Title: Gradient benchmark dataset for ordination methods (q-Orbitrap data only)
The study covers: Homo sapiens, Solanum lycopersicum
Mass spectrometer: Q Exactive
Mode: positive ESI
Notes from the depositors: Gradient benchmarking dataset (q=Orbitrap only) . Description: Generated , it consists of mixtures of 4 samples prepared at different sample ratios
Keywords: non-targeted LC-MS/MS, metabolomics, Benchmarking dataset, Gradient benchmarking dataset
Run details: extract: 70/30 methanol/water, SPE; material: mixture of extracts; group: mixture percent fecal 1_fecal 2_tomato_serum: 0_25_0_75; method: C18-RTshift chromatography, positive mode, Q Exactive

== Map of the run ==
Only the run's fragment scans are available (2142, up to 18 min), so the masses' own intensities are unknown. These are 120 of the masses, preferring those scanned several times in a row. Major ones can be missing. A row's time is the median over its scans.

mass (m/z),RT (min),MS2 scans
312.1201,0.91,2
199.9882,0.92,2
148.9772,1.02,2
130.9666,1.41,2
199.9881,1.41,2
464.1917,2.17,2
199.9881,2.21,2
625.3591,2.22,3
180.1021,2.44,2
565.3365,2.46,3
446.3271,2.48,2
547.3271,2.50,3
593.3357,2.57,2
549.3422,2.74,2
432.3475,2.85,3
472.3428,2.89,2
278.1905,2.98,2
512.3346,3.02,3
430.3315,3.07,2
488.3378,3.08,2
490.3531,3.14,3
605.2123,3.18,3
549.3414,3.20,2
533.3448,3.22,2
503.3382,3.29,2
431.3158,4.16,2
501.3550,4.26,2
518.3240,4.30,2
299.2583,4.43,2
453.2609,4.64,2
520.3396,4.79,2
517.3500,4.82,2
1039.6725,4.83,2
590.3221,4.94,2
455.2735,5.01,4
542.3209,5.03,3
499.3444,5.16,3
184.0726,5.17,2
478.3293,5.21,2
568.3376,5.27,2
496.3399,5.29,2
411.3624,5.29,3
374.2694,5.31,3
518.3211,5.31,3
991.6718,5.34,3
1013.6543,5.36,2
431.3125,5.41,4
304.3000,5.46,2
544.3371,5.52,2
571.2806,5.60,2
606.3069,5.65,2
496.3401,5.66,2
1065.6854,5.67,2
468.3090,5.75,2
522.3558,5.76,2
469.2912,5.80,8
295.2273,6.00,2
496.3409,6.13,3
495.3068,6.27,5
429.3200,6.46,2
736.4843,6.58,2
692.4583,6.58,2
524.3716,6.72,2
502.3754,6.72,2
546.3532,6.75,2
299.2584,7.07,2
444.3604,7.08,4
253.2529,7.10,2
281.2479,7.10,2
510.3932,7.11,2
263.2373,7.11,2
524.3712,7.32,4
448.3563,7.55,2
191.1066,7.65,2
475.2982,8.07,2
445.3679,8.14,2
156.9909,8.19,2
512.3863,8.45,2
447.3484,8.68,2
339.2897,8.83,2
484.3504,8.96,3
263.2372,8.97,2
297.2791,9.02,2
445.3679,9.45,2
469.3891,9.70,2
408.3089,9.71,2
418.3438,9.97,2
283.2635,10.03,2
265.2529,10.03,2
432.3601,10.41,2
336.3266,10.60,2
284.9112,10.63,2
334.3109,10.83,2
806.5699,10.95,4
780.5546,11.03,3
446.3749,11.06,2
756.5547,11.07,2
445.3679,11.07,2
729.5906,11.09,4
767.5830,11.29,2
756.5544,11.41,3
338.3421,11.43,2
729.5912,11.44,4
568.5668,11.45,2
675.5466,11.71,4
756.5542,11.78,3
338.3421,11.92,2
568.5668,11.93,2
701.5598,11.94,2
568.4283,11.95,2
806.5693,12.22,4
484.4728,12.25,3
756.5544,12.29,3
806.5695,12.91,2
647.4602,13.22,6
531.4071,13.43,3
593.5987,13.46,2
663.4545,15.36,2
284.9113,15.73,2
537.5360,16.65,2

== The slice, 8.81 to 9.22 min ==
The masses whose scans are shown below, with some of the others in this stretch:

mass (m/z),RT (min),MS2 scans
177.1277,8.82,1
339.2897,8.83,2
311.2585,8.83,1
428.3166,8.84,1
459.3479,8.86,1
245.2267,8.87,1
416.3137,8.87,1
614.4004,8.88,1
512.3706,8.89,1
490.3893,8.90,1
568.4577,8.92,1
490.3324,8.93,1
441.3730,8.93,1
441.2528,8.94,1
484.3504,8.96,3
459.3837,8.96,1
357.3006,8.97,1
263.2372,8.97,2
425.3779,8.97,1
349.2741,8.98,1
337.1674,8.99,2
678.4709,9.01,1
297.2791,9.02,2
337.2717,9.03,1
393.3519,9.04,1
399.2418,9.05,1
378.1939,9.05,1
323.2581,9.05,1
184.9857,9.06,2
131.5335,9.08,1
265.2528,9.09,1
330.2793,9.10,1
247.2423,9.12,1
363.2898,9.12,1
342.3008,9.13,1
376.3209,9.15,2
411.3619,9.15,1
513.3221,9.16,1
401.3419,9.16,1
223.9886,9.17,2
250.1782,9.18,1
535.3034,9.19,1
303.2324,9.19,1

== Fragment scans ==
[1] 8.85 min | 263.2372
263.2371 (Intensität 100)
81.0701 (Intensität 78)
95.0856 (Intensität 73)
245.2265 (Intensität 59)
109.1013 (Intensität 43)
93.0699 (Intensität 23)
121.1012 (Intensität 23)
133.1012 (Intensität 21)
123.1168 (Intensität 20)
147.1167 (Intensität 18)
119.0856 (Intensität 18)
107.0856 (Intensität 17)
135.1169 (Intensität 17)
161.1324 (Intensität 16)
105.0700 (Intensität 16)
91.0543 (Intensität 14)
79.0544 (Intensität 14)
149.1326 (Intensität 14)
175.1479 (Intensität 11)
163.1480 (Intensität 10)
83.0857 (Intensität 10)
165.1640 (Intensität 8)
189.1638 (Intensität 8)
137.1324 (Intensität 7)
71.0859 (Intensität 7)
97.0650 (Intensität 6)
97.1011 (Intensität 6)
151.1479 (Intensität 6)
Mass differences fit H2O to 245.2265. Fragments: 245.2265 C18H29+, 121.1012 C9H13+, 109.1013 C8H13+, 95.0856 C7H11+, 93.0699 C7H9+, 81.0701 C6H9+. Tentatively the lipid FA 18:2 (C18H32O2, [M+H-H2O]+).

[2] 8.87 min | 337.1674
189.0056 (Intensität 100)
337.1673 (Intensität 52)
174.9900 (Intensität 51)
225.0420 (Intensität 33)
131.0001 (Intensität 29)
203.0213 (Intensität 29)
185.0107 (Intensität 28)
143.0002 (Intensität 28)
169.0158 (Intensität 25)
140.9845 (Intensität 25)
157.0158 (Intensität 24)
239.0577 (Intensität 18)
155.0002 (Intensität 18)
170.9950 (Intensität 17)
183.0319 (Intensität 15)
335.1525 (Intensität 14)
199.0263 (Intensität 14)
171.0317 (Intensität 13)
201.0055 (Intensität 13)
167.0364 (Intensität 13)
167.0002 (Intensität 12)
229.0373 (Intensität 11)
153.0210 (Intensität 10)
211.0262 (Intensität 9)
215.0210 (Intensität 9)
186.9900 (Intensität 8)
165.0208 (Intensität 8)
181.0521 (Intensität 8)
Reads as nickel adduct ion (NiC18H31O2+).

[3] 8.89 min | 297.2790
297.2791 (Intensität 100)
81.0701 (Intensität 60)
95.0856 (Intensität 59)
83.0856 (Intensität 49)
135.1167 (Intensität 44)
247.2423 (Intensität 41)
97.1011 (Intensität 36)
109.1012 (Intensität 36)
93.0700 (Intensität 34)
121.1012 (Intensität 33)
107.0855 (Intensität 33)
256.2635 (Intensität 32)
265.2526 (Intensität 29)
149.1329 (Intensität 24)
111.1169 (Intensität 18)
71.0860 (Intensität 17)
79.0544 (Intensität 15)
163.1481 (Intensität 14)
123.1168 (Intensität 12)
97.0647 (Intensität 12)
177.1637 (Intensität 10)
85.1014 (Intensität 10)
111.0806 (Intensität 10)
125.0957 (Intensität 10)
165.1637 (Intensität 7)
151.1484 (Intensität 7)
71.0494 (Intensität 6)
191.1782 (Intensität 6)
Mass differences fit CH4O to 265.2526. Peaks explained: 95.0856 C7H11+, 83.0856 C6H11+, 81.0701 C6H9+. Likely formula C19H36O2 ([M+H]+, ion C19H37O2+). Likely class: Fatty Acyls.

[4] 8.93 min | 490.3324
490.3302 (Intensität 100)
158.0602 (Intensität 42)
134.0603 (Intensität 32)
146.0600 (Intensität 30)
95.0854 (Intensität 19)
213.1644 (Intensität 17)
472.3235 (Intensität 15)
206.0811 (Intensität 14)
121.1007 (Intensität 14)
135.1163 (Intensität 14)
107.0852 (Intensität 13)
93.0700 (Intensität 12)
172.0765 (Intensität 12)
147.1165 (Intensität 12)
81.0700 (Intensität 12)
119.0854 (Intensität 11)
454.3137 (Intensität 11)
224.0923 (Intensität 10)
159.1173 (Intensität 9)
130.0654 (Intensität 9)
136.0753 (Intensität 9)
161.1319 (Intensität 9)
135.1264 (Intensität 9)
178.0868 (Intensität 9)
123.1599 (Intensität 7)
Assigned ions: 158.0602 C10H8NO+, 134.0603 C8H8NO+. Best ion formula, uncertain: C32H44NO3+.

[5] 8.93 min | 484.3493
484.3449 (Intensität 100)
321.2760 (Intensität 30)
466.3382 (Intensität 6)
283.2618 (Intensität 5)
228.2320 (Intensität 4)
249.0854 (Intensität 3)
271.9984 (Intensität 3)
Mass differences fit H2O to 466.3382.

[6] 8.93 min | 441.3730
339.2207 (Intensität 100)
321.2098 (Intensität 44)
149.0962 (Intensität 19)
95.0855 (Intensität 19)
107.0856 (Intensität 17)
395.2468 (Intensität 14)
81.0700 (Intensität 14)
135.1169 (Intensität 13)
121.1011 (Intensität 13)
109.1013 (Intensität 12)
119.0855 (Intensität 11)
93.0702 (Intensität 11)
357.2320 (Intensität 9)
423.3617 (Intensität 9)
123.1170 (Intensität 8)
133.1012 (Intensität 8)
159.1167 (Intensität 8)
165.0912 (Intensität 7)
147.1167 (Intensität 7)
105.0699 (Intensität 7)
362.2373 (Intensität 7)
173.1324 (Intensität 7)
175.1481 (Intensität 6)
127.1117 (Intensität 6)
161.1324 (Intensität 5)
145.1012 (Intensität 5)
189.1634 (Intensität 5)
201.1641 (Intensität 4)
Assigned product ions: 149.0962 C10H13O+, 107.0856 C8H11+, 95.0855 C7H11+. Likely formula C30H48O2 ([M+H]+, ion C30H49O2+). Some main peaks are unassigned, so the spectrum may be mixed.

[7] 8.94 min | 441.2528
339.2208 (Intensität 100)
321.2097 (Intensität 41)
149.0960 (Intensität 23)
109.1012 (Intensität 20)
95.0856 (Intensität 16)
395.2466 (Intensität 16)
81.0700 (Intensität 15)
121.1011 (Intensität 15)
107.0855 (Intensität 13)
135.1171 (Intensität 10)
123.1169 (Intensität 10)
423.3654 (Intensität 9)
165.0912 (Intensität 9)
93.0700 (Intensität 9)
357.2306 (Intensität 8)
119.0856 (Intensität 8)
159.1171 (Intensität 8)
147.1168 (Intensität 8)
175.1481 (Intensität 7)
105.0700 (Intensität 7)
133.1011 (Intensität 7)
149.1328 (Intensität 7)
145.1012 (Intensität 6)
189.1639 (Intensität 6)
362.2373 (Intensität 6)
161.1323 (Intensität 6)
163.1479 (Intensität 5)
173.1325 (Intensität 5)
Mass differences fit CH2O2 to 395.2466. By mass alone: 149.0960 C10H13O+, 121.1011 C9H13+, 109.1012 C8H13+, 95.0856 C7H11+, 81.0700 C6H9+. Formula candidates: C20H43O6P2+ 0.25.

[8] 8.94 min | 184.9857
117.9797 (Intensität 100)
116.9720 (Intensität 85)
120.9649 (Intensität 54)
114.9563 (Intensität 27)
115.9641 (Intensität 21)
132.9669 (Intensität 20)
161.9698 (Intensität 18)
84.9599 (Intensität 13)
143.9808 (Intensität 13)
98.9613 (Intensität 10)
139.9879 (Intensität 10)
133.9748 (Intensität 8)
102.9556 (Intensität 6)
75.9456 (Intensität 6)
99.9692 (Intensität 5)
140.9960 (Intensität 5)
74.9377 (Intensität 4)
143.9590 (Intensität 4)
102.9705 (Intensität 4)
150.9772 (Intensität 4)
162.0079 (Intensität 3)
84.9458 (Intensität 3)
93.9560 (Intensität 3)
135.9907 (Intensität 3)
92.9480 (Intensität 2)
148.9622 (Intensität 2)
Reads as inorganic or metal-containing ion.

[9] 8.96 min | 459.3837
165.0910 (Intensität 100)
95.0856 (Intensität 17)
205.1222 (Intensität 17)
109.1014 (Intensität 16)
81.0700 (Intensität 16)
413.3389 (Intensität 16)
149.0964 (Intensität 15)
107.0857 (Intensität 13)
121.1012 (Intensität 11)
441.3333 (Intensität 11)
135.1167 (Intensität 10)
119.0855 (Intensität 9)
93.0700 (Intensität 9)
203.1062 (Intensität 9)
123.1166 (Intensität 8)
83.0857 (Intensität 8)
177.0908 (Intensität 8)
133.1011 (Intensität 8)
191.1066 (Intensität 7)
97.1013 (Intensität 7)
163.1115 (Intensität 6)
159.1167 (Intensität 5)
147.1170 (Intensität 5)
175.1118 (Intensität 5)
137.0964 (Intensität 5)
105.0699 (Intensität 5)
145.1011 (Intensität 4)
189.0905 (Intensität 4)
Fragment formulas: 205.1222 C13H17O2+, 165.0910 C10H13O2+, 149.0964 C10H13O+, 109.1014 C8H13+, 95.0856 C7H11+, 81.0700 C6H9+. Likely formula C30H50O3 ([M+H]+, ion C30H51O3+).

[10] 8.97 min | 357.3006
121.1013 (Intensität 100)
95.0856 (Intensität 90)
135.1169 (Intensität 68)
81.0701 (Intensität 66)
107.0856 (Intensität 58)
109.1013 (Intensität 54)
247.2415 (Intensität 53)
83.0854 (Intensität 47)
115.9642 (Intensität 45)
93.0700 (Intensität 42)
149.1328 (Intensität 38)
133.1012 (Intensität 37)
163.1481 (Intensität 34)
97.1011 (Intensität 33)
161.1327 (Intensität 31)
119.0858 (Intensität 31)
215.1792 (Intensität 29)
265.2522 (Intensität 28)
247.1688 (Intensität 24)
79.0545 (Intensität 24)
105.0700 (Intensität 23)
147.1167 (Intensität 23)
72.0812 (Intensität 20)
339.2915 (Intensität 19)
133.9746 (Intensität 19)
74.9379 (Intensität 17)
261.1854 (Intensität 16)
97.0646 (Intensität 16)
Fragments: 135.1169 C10H15+, 121.1013 C9H13+, 109.1013 C8H13+, 107.0856 C8H11+, 95.0856 C7H11+, 81.0701 C6H9+. Likely formula C21H40O4 ([M+H]+, ion C21H41O4+).

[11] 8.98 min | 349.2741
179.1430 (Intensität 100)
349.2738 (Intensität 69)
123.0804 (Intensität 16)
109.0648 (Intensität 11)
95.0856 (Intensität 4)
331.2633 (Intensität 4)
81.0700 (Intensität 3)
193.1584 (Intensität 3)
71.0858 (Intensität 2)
Fragment formulas: 179.1430 C12H19O+, 123.0804 C8H11O+. The ion is C22H37O3+. Likely class: Fatty Acyls.

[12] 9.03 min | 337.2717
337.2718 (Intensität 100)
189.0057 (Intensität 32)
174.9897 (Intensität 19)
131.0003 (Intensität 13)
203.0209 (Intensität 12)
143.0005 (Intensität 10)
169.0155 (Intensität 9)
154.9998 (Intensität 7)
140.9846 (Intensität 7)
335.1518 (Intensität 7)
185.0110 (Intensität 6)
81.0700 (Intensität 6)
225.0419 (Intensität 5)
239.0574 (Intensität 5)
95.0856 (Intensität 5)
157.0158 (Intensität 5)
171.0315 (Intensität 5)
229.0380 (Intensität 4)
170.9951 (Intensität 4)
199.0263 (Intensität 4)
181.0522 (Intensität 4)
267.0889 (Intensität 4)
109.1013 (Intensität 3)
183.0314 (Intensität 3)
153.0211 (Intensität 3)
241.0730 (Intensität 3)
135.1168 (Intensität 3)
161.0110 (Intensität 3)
By mass alone: 135.1168 C10H15+, 109.1013 C8H13+, 95.0856 C7H11+, 81.0700 C6H9+.

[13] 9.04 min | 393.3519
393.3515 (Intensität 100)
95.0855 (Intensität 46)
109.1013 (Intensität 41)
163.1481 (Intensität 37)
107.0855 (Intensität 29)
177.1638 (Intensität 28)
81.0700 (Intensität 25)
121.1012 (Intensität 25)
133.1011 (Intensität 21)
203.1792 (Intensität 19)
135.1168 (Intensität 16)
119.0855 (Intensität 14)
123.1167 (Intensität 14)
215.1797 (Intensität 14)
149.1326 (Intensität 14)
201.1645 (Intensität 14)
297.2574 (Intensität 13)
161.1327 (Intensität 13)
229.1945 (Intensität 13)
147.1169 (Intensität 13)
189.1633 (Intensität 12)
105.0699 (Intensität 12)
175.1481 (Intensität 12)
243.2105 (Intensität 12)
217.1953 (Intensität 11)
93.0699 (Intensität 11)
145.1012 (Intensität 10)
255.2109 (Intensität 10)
Best ion formula, uncertain: C29H45+.

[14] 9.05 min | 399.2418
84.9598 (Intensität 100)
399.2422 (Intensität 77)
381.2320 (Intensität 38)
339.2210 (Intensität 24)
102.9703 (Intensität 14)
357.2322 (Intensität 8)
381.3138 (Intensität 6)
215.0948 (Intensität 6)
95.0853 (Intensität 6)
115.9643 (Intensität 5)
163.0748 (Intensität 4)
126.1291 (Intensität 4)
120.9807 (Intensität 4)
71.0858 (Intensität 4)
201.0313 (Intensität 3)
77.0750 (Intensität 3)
Mass differences fit H2O to 381.2320, C2H4O2 to 339.2210. By mass alone: 95.0853 C7H11+.

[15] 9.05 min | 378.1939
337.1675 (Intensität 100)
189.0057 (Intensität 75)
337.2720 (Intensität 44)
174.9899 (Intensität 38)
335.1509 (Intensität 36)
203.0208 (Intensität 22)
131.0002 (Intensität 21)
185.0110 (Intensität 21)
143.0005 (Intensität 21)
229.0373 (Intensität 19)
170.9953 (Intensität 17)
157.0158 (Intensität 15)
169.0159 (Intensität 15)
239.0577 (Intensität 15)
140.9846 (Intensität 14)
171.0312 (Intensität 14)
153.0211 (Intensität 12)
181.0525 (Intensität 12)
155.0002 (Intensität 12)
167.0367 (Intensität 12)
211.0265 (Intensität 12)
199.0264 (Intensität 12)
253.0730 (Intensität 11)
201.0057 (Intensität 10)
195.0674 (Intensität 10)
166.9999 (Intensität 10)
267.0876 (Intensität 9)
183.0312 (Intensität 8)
Reads as metal adduct ion.

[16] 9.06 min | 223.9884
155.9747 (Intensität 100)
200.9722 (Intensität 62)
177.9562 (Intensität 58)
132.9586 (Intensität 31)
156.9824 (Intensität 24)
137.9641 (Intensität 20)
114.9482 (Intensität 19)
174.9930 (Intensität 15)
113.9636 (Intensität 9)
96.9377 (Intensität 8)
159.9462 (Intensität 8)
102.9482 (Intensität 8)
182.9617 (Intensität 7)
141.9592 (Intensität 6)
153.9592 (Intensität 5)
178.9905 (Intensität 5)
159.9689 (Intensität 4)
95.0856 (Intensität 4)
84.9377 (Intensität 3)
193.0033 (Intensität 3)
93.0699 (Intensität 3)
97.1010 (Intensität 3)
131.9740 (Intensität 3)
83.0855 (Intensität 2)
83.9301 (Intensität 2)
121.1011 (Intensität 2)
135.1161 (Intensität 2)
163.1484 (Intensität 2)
Reads as inorganic or metal-containing ion.

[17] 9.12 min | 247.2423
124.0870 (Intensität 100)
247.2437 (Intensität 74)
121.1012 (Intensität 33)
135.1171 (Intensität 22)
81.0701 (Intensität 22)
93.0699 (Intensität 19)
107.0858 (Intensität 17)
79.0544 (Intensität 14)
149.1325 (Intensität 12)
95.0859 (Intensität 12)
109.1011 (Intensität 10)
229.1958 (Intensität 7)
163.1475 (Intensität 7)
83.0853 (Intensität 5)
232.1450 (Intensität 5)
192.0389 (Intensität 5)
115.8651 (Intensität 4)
By mass alone: 135.1171 C10H15+, 121.1012 C9H13+, 107.0858 C8H11+, 93.0699 C7H9+, 81.0701 C6H9+.

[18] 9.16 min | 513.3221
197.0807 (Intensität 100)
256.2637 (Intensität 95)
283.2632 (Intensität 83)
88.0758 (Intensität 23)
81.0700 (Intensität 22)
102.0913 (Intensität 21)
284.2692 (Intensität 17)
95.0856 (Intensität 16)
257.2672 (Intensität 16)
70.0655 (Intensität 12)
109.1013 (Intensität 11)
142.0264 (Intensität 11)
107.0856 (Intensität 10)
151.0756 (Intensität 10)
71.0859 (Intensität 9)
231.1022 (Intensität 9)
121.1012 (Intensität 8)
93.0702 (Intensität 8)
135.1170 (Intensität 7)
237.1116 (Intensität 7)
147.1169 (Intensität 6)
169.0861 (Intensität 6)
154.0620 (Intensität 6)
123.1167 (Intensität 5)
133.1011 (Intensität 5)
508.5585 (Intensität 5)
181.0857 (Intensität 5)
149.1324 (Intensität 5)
By mass alone: 102.0913 C5H12NO+, 95.0856 C7H11+, 88.0758 C4H10NO+, 81.0700 C6H9+, 70.0655 C4H8N+.

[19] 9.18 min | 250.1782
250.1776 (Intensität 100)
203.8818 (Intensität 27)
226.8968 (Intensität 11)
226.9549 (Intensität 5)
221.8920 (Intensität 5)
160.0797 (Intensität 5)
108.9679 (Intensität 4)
Reads as inorganic or metal-containing ion.

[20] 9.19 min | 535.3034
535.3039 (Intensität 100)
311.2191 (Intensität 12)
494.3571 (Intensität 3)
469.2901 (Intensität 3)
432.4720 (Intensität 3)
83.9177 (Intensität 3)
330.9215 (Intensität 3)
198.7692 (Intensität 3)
Best ion formula, uncertain: C31H44NaO6+. A better scan would help confirm this.

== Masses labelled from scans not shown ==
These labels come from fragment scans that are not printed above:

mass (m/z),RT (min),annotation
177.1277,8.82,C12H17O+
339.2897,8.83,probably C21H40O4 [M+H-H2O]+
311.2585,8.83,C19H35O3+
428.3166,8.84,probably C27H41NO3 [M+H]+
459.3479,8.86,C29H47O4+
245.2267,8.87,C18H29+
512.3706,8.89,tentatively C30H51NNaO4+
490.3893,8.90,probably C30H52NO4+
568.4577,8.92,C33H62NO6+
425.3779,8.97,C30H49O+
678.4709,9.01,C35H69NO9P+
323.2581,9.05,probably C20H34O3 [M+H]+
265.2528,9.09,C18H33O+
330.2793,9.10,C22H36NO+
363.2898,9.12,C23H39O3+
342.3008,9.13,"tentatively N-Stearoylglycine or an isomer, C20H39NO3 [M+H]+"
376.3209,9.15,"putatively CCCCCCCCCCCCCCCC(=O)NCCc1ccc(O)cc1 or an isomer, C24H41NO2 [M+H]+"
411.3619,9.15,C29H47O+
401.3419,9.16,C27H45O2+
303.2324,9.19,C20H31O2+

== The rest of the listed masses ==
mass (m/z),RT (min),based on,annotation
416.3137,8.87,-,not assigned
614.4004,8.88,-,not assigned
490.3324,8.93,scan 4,tentatively C32H44NO3+
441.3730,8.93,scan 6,probably C30H48O2 [M+H]+ (the spectrum may be mixed)
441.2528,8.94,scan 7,not assigned
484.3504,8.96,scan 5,not assigned
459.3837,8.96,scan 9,probably C30H50O3 [M+H]+
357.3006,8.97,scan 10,probably C21H40O4 [M+H]+
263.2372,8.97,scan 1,"tentatively FA 18:2, C18H32O2 [M+H-H2O]+"
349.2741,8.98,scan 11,C22H37O3+
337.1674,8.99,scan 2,probably a nickel adduct ion
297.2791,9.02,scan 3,probably C19H36O2 [M+H]+
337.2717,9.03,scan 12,not assigned
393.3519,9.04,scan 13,tentatively C29H45+
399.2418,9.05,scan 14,not assigned
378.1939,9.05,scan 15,probably a metal adduct ion
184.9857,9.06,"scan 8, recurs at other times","probably an inorganic or metal-containing ion (perhaps background, or a peak's tail)"
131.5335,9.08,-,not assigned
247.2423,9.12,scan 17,not assigned
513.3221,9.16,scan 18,not assigned
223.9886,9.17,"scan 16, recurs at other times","probably an inorganic or metal-containing ion (perhaps background, or a peak's tail)"
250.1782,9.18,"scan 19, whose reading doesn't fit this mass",not assigned
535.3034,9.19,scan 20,tentatively C31H44NaO6+